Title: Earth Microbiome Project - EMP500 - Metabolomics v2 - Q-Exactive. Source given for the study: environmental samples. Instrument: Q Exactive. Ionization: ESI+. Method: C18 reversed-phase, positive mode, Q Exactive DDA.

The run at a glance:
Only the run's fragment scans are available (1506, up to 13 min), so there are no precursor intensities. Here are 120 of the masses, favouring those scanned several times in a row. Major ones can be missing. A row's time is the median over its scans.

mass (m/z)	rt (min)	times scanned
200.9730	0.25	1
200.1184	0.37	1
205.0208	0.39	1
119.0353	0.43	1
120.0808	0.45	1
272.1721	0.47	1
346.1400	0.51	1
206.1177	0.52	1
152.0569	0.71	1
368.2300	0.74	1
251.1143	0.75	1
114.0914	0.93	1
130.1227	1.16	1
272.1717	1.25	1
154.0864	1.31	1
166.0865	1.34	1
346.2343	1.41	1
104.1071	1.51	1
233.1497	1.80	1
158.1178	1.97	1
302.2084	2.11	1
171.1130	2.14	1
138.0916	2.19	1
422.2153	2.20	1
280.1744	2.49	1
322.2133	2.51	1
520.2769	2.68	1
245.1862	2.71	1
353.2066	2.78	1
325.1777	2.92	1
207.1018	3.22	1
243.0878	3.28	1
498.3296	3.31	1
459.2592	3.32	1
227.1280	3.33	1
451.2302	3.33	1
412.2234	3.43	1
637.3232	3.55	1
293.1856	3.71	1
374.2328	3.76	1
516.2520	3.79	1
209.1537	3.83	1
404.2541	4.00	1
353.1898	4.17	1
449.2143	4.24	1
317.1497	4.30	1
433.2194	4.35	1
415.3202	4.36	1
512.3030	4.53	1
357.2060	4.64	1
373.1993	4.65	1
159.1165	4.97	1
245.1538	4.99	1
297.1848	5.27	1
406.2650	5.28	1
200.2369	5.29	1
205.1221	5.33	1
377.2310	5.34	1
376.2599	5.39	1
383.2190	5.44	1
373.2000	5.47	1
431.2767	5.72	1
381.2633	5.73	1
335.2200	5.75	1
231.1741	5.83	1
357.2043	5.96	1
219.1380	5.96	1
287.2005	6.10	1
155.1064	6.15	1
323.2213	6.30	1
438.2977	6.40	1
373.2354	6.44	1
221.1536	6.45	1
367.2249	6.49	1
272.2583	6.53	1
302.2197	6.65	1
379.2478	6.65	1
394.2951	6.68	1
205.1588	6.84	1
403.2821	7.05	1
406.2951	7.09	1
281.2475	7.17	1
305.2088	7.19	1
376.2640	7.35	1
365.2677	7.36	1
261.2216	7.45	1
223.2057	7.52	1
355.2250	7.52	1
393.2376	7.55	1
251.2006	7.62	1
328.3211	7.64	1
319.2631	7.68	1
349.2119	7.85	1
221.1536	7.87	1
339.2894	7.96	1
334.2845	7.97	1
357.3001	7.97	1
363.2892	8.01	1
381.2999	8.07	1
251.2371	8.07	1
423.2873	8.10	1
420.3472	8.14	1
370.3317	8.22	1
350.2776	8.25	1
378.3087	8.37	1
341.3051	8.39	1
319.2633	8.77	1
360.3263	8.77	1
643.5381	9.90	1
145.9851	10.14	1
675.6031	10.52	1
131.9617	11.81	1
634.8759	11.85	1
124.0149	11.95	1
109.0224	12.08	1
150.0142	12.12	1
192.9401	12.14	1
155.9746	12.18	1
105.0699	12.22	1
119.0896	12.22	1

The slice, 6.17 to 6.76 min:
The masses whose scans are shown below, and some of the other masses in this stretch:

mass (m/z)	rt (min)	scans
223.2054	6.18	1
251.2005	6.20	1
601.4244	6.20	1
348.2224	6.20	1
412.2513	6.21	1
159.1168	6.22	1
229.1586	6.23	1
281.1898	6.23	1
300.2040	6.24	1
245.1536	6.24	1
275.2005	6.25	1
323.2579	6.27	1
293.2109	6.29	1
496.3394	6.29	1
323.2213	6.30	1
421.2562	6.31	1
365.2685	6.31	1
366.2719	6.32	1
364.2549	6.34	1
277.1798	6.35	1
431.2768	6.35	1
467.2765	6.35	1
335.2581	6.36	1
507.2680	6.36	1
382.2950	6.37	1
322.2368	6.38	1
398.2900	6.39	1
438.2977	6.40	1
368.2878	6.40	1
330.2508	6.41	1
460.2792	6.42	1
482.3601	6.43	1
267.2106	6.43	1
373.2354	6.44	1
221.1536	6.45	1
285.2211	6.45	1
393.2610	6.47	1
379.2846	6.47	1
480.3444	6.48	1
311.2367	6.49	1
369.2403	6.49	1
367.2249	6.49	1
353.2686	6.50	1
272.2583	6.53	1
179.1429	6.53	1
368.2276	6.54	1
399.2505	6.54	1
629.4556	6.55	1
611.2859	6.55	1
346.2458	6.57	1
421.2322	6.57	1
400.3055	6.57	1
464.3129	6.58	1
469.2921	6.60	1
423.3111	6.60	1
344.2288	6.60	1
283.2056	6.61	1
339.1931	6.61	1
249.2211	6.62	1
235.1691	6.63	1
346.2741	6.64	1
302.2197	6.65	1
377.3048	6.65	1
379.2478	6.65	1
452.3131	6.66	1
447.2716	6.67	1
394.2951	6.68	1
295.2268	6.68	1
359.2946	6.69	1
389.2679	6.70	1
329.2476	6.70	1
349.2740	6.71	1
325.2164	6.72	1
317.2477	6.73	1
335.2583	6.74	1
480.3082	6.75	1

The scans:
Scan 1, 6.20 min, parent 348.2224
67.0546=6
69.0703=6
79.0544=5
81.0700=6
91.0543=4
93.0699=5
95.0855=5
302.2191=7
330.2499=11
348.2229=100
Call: Small ions: 95.0855 C7H11+, 93.0699 C7H9+, 91.0543 C7H7+, 81.0700 C6H9+, 79.0544 C6H7+, 69.0703 C5H9+, 67.0546 C5H7+.

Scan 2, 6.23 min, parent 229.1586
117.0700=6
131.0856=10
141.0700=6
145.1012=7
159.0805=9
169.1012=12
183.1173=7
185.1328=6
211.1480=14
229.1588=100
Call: Losses from the precursor: H2O to 211.1480, C2H6O to 183.1173. Small ions: 169.1012 C13H13+, 145.1012 C11H13+, 141.0700 C11H9+, 131.0856 C10H11+, 117.0700 C9H9+.

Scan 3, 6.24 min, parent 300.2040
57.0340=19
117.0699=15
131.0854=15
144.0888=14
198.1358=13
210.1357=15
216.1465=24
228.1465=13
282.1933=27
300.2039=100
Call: Ion formula C20H27O2+; adduct and structure open. The selected precursor is its M+1 isotope peak.

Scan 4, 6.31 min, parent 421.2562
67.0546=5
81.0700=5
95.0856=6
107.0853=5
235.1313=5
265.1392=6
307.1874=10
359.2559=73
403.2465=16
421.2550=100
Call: Ion formula probably C22H38NaO6+.
Fragment ions: 421.2550: precursor; 403.2465: C22H36NaO5+ (loss of H2O); 359.2559: C21H36NaO3+ (loss of CH2O3); 307.1874: C16H28NaO4+ (loss of C6H10O2); 235.1313: C12H20NaO3+ (loss of C10H18O3); 107.0853: C8H11+; 95.0856: C7H11+; 81.0700: C6H9+; 67.0546: C5H7+

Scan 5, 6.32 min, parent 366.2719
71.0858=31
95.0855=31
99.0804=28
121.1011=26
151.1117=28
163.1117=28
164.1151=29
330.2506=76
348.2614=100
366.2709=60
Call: Ion formula probably C22H37O4+. The selected precursor is its M+1 isotope peak.

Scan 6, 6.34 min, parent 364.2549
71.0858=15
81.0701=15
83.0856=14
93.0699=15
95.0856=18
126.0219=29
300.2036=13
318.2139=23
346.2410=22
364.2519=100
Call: Losses from the precursor: C2H6O to 318.2139. Small ions: 95.0856 C7H11+, 93.0699 C7H9+, 83.0856 C6H11+, 81.0701 C6H9+, 71.0858 C5H11+.

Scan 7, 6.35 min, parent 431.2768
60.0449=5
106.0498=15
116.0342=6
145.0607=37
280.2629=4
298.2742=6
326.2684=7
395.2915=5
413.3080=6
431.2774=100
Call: Small ions: 145.0607 C5H9N2O3+, 116.0342 C4H6NO3+, 106.0498 C3H8NO3+, 60.0449 C2H6NO+.

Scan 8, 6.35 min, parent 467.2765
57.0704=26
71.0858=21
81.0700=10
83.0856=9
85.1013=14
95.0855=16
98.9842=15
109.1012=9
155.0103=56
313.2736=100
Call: Ion formula probably C22H44O8P+. Likely class: Glycerophospholipids.
Fragment ions: 313.2736: C19H37O3+ (loss of C3H7O5P); 155.0103: C3H8O5P+; 109.1012: C8H13+; 98.9842: H4O4P+; 95.0855: C7H11+; 85.1013: C6H13+; 83.0856: C6H11+; 81.0700: C6H9+; 71.0858: C5H11+; 57.0704: C4H9+

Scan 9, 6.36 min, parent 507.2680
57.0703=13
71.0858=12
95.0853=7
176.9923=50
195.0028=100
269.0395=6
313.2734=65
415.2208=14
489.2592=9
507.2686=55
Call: Lipid LPG 16:0 (C22H45O9P, [M+Na]+); chains and positions are not fixed.
Fragment ions: 507.2686: precursor; 489.2592: C22H43NaO8P+ (loss of H2O); 415.2208: C19H37NaO6P+ (loss of C3H8O3); 313.2734: C19H37O3+ (loss of C3H8NaO6P); 195.0028: C3H9NaO6P+; 176.9923: C3H7NaO5P+; 95.0853: C7H11+; 71.0858: C5H11+; 57.0703: C4H9+

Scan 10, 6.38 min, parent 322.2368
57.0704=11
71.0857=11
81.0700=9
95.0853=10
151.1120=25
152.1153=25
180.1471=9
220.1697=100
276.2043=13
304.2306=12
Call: Small ions: 151.1120 C10H15O+, 95.0853 C7H11+, 81.0700 C6H9+, 71.0857 C5H11+, 57.0704 C4H9+. Formula candidates: C19H32NO3+ 0.28.

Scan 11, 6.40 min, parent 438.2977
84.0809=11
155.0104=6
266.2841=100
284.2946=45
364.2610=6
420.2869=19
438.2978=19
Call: [M+H]+ of LPE O-16:1, C21H44NO6P; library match, given at the level the spectrum supports. Double-bond position and branching are not determined.
Fragment ions: 438.2978: precursor; 420.2869: C21H43NO5P+ (loss of H2O); 364.2610: C18H39NO4P+ (loss of C3H6O2); 284.2946: C18H38NO+ (loss of C3H7O5P); 266.2841: C18H36N+ (loss of C3H9O6P); 155.0104: C3H8O5P+; 84.0809: C5H10N+

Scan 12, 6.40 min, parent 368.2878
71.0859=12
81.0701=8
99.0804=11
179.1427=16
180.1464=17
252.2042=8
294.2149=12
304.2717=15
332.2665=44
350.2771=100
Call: Losses from the precursor: H2O to 350.2771, 2 H2O to 332.2665, CH2O2 + H2O to 304.2717. Small ions: 99.0804 C6H11O+, 81.0701 C6H9+, 71.0859 C5H11+.

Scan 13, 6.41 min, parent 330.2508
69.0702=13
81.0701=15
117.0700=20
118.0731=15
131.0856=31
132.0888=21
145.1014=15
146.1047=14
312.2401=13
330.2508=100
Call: Tentatively the lipid FA 22:5;O (C22H34O3, [M+H-H2O]+). The selected precursor is its M+1 isotope peak.

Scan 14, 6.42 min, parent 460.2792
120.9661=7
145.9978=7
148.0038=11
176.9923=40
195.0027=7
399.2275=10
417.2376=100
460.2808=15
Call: Elutes with scan 11, and the two masses fit one molecule, C21H44NO6P, as [M+H]+ there and [M+Na]+ here. Tentatively the lipid LPE O-16:1 (C21H44NO6P, [M+Na]+).
Fragment ions: 460.2808: precursor; 417.2376: C19H39NaO6P+ (loss of C2H5N); 399.2275: C19H37NaO5P+ (loss of C2H7NO); 195.0027: C3H9NaO6P+; 176.9923: C3H7NaO5P+; 145.9978: C2H6NNaO3P+

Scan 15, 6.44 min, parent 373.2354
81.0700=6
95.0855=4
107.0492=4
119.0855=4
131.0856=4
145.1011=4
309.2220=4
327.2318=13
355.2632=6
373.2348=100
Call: Ion formula probably C21H34NaO4+.
Fragment ions: 373.2348: precursor; 145.1011: C11H13+; 131.0856: C10H11+; 119.0855: C9H11+; 107.0492: C7H7O+; 95.0855: C7H11+; 81.0700: C6H9+

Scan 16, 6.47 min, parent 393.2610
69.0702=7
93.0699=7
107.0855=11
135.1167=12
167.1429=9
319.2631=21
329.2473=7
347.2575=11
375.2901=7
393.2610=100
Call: Ion formula probably C21H38NaO5+. A better scan would help confirm this.
Fragment ions: 393.2610: precursor; 319.2631: C21H35O2+; 167.1429: C11H19O+; 135.1167: C10H15+; 107.0855: C8H11+; 93.0699: C7H9+; 69.0702: C5H9+

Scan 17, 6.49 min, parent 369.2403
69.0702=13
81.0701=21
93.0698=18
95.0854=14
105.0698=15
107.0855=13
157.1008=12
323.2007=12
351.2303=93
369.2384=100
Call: Ion C22H34NaO3+, likely [M+Na]+ of C22H34O3; structure open.
Fragment ions: 369.2384: precursor; 351.2303: C22H32NaO2+ (loss of H2O); 157.1008: C12H13+; 107.0855: C8H11+; 105.0698: C8H9+; 95.0854: C7H11+; 93.0698: C7H9+; 81.0701: C6H9+; 69.0702: C5H9+

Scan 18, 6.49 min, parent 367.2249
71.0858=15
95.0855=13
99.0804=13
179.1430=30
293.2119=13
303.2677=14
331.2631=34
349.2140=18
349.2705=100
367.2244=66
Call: Ion formula probably C19H36KO4+. This ion alone may not settle the call.

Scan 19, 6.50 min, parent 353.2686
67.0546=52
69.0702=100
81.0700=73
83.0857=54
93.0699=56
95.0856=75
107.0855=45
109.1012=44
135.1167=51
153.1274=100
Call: Tentatively the lipid MG 18:2;O (C21H38O5, [M+H-H2O]+).
Fragment ions: 153.1274: C10H17O+; 135.1167: C10H15+; 109.1012: C8H13+; 107.0855: C8H11+; 95.0856: C7H11+; 93.0699: C7H9+; 83.0857: C6H11+; 81.0700: C6H9+; 69.0702: C5H9+; 67.0546: C5H7+

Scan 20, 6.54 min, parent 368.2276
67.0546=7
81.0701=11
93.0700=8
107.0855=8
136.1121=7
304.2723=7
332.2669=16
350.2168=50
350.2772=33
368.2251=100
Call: Losses from the precursor: H2O to 350.2168. Small ions: 136.1121 C9H14N+, 107.0855 C8H11+, 93.0700 C7H9+, 81.0701 C6H9+, 67.0546 C5H7+.

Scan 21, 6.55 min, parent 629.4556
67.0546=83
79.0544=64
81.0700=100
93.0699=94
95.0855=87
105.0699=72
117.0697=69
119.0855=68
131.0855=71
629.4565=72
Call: Formula candidates: C42H61O4+ 0.69. Top candidate: [M+H]+ of C42H60O4. Under C42H61O4+: assigned ions: 131.0855 C10H11+, 119.0855 C9H11+, 117.0697 C9H9+, 105.0699 C8H9+, 95.0855 C7H11+, 93.0699 C7H9+, 81.0700 C6H9+, 79.0544 C6H7+, 67.0546 C5H7+.

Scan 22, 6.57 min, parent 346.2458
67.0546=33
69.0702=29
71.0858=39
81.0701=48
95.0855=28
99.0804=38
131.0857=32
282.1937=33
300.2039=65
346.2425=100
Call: Ion formula C22H33O3+; adduct and structure open. The selected precursor is its M+1 isotope peak.

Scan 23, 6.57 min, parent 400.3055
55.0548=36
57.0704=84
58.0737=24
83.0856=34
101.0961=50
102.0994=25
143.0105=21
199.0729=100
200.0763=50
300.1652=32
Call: Ion C22H42NO5+, likely [M+NH4]+ of C22H38O5; structure open. Some main peaks are unassigned, so the spectrum may be mixed.

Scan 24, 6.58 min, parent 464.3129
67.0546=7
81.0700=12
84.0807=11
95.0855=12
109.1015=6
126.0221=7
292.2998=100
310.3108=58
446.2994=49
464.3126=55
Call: Ion C23H47NO6P+, likely [M+H]+ of C23H46NO6P; structure open. Likely class: Glycerophospholipids.
Structure candidates for C23H46NO6P [M+H]+, most likely first: CCCCCC=CCC=CCCCCCCCCNCCOP(=O)(O)OCC(O)CO (in silico): 13%; something else: 87%
Fragment ions: 464.3126: precursor; 310.3108: C20H40NO+ (loss of C3H7O5P); 292.2998: C20H38N+ (loss of C3H9O6P); 109.1015: C8H13+; 95.0855: C7H11+; 84.0807: C5H10N+; 81.0700: C6H9+; 67.0546: C5H7+

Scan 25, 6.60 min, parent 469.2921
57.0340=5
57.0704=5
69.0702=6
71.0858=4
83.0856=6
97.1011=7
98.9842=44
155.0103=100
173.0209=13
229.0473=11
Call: Lipid LPG O-16:1 (C22H45O8P, [M+H]+); chains and positions are not fixed.
Fragment ions: 229.0473: C6H14O7P+; 173.0209: C3H10O6P+; 155.0103: C3H8O5P+; 98.9842: H4O4P+; 97.1011: C7H13+; 83.0856: C6H11+; 71.0858: C5H11+; 69.0702: C5H9+; 57.0704: C4H9+; 57.0340: C3H5O+

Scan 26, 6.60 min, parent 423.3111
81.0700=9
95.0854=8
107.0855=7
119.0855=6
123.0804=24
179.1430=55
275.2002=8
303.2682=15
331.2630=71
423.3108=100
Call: Ion formula C25H43O5+; adduct and structure open.
Fragment ions: 423.3108: precursor; 331.2630: C22H35O2+ (loss of C3H8O3); 303.2682: C21H35O+ (loss of C4H8O4); 275.2002: C18H27O2+ (loss of C7H16O3); 179.1430: C12H19O+; 123.0804: C8H11O+; 119.0855: C9H11+; 107.0855: C8H11+; 95.0854: C7H11+; 81.0700: C6H9+

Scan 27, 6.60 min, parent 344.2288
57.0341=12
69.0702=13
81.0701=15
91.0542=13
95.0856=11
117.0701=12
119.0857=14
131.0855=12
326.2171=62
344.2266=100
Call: Losses from the precursor: H2O to 326.2171. Small ions: 131.0855 C10H11+, 119.0857 C9H11+, 117.0701 C9H9+, 95.0856 C7H11+, 91.0542 C7H7+, 81.0701 C6H9+, 69.0702 C5H9+, 57.0341 C3H5O+.

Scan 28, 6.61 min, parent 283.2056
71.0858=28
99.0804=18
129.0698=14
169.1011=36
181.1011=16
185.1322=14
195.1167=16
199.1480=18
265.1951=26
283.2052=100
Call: Ion formula C20H27O+; adduct and structure open.
Fragment ions: 283.2052: precursor; 265.1951: C20H25+ (loss of H2O); 199.1480: C15H19+ (loss of C5H8O); 195.1167: C15H15+ (loss of C5H12O); 185.1322: C14H17+ (loss of C6H10O); 181.1011: C14H13+ (loss of C6H14O); 169.1011: C13H13+ (loss of C7H14O); 129.0698: C10H9+ (loss of C10H18O); 99.0804: C6H11O+ (loss of C14H16); 71.0858: C5H11+

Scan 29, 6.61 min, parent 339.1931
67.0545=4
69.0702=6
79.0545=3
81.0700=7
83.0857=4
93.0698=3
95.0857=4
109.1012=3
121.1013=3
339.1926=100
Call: Ion formula probably C20H28NaO3+.
Fragment ions: 339.1926: precursor; 109.1012: C8H13+; 95.0857: C7H11+; 93.0698: C7H9+; 83.0857: C6H11+; 81.0700: C6H9+; 79.0545: C6H7+; 69.0702: C5H9+; 67.0545: C5H7+

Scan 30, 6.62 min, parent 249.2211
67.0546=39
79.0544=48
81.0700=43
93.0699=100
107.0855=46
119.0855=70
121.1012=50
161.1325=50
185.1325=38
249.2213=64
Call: Ion formula C17H29O+; adduct and structure open. A better scan would help confirm this.
Fragment ions: 249.2213: precursor; 161.1325: C12H17+ (loss of C5H12O); 119.0855: C9H11+ (loss of C8H18O); 107.0855: C8H11+ (loss of C9H18O); 93.0699: C7H9+ (loss of C10H20O); 81.0700: C6H9+ (loss of C11H20O); 79.0544: C6H7+ (loss of C11H22O); 67.0546: C5H7+ (loss of C12H22O)

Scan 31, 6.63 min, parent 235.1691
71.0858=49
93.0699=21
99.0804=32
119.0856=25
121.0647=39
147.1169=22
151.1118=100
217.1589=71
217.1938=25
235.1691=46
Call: Ion formula C15H23O2+; adduct and structure open.
Fragment ions: 235.1691: precursor; 217.1589: C15H21O+ (loss of H2O); 151.1118: C10H15O+ (loss of C5H8O); 147.1169: C11H15+ (loss of C4H8O2); 121.0647: C8H9O+ (loss of C7H14O); 119.0856: C9H11+ (loss of C6H12O2); 99.0804: C6H11O+ (loss of C9H12O); 93.0699: C7H9+ (loss of C8H14O2); 71.0858: C5H11+ (loss of C10H12O2)

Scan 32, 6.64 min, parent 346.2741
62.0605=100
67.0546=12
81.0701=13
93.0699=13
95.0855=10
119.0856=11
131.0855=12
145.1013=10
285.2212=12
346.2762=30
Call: Level 3: NAE 20:5 | C22H35NO2 | [M+H]+. The chain is known only by its carbons and double bonds.
Fragment ions: 346.2762: precursor; 285.2212: C20H29O+ (loss of C2H7NO); 145.1013: C11H13+; 131.0855: C10H11+; 119.0856: C9H11+; 95.0855: C7H11+; 93.0699: C7H9+; 81.0701: C6H9+; 67.0546: C5H7+; 62.0605: C2H8NO+

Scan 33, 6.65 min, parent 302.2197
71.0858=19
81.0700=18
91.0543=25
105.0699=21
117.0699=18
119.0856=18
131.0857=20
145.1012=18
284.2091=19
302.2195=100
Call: Ion formula C20H29O2+; adduct and structure open. The selected precursor is its M+1 isotope peak.

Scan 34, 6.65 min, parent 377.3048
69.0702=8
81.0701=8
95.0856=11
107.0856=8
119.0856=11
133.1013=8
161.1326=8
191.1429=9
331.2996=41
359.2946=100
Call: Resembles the [M+H-2H2O]+ spectrum of FA 18:2;O3 (m/z 293.2111); the precursor differs by +C6H12. Ion formula C24H41O3+. Reads as C6H12 more (longer chain). The link is tentative.
Fragment ions: 359.2946: C24H39O2+ (loss of H2O); 331.2996: C23H39O+ (loss of CH2O2); 191.1429: C13H19O+ (loss of C11H22O2); 161.1326: C12H17+; 119.0856: C9H11+; 107.0856: C8H11+; 95.0856: C7H11+; 81.0701: C6H9+; 69.0702: C5H9+

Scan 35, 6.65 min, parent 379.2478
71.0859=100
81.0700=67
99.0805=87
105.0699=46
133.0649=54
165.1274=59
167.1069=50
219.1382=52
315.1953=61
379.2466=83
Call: Ion formula C22H35O5+; adduct and structure open.
Fragment ions: 379.2466: precursor; 315.1953: C20H27O3+; 219.1382: C14H19O2+ (loss of C8H16O3); 167.1069: C10H15O2+; 165.1274: C11H17O+; 133.0649: C9H9O+; 105.0699: C8H9+; 99.0805: C6H11O+; 81.0700: C6H9+; 71.0859: C5H11+

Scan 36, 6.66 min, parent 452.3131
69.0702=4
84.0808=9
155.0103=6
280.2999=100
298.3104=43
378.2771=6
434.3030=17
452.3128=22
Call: Lipid LPE O-17:1 (C22H46NO6P, [M+H]+); chains and positions are not fixed.
Fragment ions: 452.3128: precursor; 434.3030: C22H45NO5P+ (loss of H2O); 378.2771: C19H41NO4P+ (loss of C3H6O2); 298.3104: C19H40NO+ (loss of C3H7O5P); 280.2999: C19H38N+ (loss of C3H9O6P); 155.0103: C3H8O5P+; 84.0808: C5H10N+; 69.0702: C5H9+

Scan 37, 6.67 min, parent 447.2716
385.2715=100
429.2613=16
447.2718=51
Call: Ion formula C24H40NaO6+; adduct and structure open. Likely class: Prenol lipids.
Fragment ions: 447.2718: precursor; 429.2613: C24H38NaO5+ (loss of H2O); 385.2715: C23H38NaO3+ (loss of CH2O3)

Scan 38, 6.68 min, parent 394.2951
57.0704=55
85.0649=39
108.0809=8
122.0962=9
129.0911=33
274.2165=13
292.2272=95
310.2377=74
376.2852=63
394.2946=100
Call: Ion formula C23H40NO4+; adduct and structure open.
Fragment ions: 394.2946: precursor; 376.2852: C23H38NO3+ (loss of H2O); 310.2377: C18H32NO3+ (loss of C5H8O); 292.2272: C18H30NO2+ (loss of C5H10O2); 274.2165: C18H28NO+ (loss of C5H12O3); 129.0911: C7H13O2+; 122.0962: C8H12N+; 108.0809: C7H10N+; 85.0649: C5H9O+; 57.0704: C4H9+

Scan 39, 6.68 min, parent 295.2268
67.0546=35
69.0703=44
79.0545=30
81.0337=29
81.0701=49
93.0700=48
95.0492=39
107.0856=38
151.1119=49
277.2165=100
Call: Tentatively the lipid FA 18:3;O (C18H30O3, [M+H]+).
Fragment ions: 277.2165: C18H29O2+ (loss of H2O); 151.1119: C10H15O+ (loss of C8H16O2); 107.0856: C8H11+ (loss of C10H20O3); 95.0492: C6H7O+; 93.0700: C7H9+; 81.0701: C6H9+; 81.0337: C5H5O+; 79.0545: C6H7+; 69.0703: C5H9+; 67.0546: C5H7+

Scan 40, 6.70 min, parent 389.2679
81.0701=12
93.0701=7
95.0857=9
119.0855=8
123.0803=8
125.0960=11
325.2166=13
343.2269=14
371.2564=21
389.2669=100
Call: Ion formula C24H37O4+; adduct and structure open.
Fragment ions: 389.2669: precursor; 343.2269: C22H31O3+ (loss of C2H6O); 325.2166: C22H29O2+; 125.0960: C8H13O+; 123.0803: C8H11O+; 119.0855: C9H11+; 95.0857: C7H11+; 93.0701: C7H9+; 81.0701: C6H9+

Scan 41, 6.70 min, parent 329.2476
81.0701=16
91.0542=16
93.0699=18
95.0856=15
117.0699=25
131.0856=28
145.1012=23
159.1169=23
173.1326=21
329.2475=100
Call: Ion formula C22H33O2+; adduct and structure open.
Fragment ions: 329.2475: precursor; 173.1326: C13H17+ (loss of C9H16O2); 159.1169: C12H15+ (loss of C10H18O2); 145.1012: C11H13+ (loss of C11H20O2); 131.0856: C10H11+ (loss of C12H22O2); 117.0699: C9H9+; 95.0856: C7H11+; 93.0699: C7H9+; 91.0542: C7H7+; 81.0701: C6H9+

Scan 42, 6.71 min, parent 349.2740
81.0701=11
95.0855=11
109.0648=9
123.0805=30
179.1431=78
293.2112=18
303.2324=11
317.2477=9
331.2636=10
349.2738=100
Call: Ion formula C22H37O3+; adduct and structure open.
Fragment ions: 349.2738: precursor; 331.2636: C22H35O2+ (loss of H2O); 317.2477: C21H33O2+ (loss of CH4O); 303.2324: C20H31O2+ (loss of C2H6O); 293.2112: C18H29O3+ (loss of C4H8); 179.1431: C12H19O+ (loss of C10H18O2); 123.0805: C8H11O+; 109.0648: C7H9O+; 95.0855: C7H11+; 81.0701: C6H9+

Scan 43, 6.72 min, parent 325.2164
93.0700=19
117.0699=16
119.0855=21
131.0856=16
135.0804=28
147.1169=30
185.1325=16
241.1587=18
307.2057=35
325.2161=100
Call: Ion formula C22H29O2+; adduct and structure open.
Fragment ions: 325.2161: precursor; 307.2057: C22H27O+ (loss of H2O); 241.1587: C17H21O+ (loss of C5H8O); 185.1325: C14H17+ (loss of C8H12O2); 147.1169: C11H15+ (loss of C11H14O2); 135.0804: C9H11O+ (loss of C13H18O); 131.0856: C10H11+ (loss of C12H18O2); 119.0855: C9H11+; 117.0699: C9H9+; 93.0700: C7H9+

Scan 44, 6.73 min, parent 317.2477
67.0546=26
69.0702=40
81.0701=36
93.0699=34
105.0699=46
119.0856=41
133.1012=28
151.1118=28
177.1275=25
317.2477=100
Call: Ion formula C21H33O2+; adduct and structure open.
Fragment ions: 317.2477: precursor; 177.1275: C12H17O+ (loss of C9H16O); 151.1118: C10H15O+ (loss of C11H18O); 119.0856: C9H11+ (loss of C12H22O2); 105.0699: C8H9+; 93.0699: C7H9+; 81.0701: C6H9+; 69.0702: C5H9+; 67.0546: C5H7+

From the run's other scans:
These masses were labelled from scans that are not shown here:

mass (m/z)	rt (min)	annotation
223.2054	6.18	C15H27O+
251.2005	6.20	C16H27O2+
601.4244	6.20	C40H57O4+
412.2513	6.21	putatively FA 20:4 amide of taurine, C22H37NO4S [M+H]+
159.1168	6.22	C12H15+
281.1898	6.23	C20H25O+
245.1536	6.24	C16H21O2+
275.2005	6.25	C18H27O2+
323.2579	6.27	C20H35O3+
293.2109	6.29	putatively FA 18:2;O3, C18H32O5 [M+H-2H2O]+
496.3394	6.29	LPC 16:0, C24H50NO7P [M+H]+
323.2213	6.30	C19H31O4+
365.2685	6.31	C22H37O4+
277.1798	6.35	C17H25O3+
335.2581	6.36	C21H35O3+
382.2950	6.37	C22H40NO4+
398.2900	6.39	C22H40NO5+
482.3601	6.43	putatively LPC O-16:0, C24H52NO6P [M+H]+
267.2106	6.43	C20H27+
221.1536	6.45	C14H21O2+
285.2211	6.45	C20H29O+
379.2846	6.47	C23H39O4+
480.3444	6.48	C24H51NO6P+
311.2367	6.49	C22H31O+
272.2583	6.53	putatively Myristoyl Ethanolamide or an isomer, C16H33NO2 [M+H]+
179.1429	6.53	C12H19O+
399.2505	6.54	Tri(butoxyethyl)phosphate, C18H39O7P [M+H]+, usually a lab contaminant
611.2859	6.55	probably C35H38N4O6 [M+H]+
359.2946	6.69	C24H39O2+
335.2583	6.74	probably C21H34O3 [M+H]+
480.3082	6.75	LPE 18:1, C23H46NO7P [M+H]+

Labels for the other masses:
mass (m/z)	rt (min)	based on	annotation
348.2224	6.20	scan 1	unassigned
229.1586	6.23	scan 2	unassigned
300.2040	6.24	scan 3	perhaps an isotope peak of C20H27O2+
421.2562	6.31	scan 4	tentatively C22H38NaO6+
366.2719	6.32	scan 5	perhaps an isotope peak of C22H37O4+
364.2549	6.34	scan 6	unassigned
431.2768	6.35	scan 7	unassigned
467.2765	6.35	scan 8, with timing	probably [M+H-H2O]+ of the molecule that gives 507.2680 (LPG 16:0)
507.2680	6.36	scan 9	LPG 16:0, C22H45O9P [M+Na]+
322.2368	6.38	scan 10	unassigned
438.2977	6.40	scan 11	putatively LPE O-16:1, C21H44NO6P [M+H]+
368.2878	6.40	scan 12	unassigned
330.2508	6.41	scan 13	perhaps an isotope peak of C22H33O2+
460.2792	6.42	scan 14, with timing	probably [M+Na]+ of the molecule that gives 438.2977 (putatively LPE O-16:1)
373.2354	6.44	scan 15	tentatively C21H34NaO4+
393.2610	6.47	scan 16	tentatively C21H38NaO5+
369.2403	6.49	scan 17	probably C22H34O3 [M+Na]+
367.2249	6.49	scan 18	tentatively C19H36KO4+
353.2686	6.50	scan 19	tentatively MG 18:2;O, C21H38O5 [M+H-H2O]+
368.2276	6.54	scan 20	unassigned
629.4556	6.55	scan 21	unassigned
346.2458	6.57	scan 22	perhaps an isotope peak of C22H33O3+
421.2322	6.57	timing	probably [M+Na]+ of the molecule that gives 399.2505 (Tri(butoxyethyl)phosphate), usually a lab contaminant
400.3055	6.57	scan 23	probably C22H38O5 [M+NH4]+ (the spectrum may be mixed)
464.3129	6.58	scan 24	probably C23H46NO6P [M+H]+
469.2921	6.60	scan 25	LPG O-16:1, C22H45O8P [M+H]+
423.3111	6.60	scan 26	C25H43O5+
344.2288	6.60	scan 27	unassigned
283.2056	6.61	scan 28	C20H27O+
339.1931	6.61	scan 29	tentatively C20H28NaO3+
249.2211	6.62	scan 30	probably C17H29O+
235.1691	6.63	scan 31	C15H23O2+
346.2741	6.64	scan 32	NAE 20:5, C22H35NO2 [M+H]+
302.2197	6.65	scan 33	perhaps an isotope peak of C20H29O2+
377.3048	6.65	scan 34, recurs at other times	C24H41O3+ (perhaps background, or a peak's tail)
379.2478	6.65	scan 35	C22H35O5+
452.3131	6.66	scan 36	LPE O-17:1, C22H46NO6P [M+H]+
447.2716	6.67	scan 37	C24H40NaO6+
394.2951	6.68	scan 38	C23H40NO4+
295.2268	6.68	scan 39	tentatively FA 18:3;O, C18H30O3 [M+H]+
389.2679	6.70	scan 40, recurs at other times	C24H37O4+ (perhaps background, or a peak's tail)
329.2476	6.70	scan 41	C22H33O2+
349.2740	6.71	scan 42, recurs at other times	C22H37O3+ (perhaps background, or a peak's tail)
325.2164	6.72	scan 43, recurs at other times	C22H29O2+ (perhaps background, or a peak's tail)
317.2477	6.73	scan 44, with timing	probably [M+H-H2O]+ of the molecule that gives 335.2583 (C21H34O3)

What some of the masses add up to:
- At 6.36 min, 2 masses probably come from one molecule, LPG 16:0 (C22H45O9P): 507.2680 [M+Na]+ and 467.2765 [M+H-H2O]+.
- At 6.40 min, 2 masses probably come from one molecule, putatively LPE O-16:1 (C21H44NO6P): 438.2977 [M+H]+ and 460.2792 [M+Na]+.
- At 6.54 min, 2 masses probably come from one molecule, Tri(butoxyethyl)phosphate (C18H39O7P), usually a lab contaminant: 399.2505 [M+H]+ and 421.2322 [M+Na]+.
- At 6.74 min, 2 masses probably come from one molecule, C21H34O3: 335.2583 [M+H]+ and 317.2477 [M+H-H2O]+.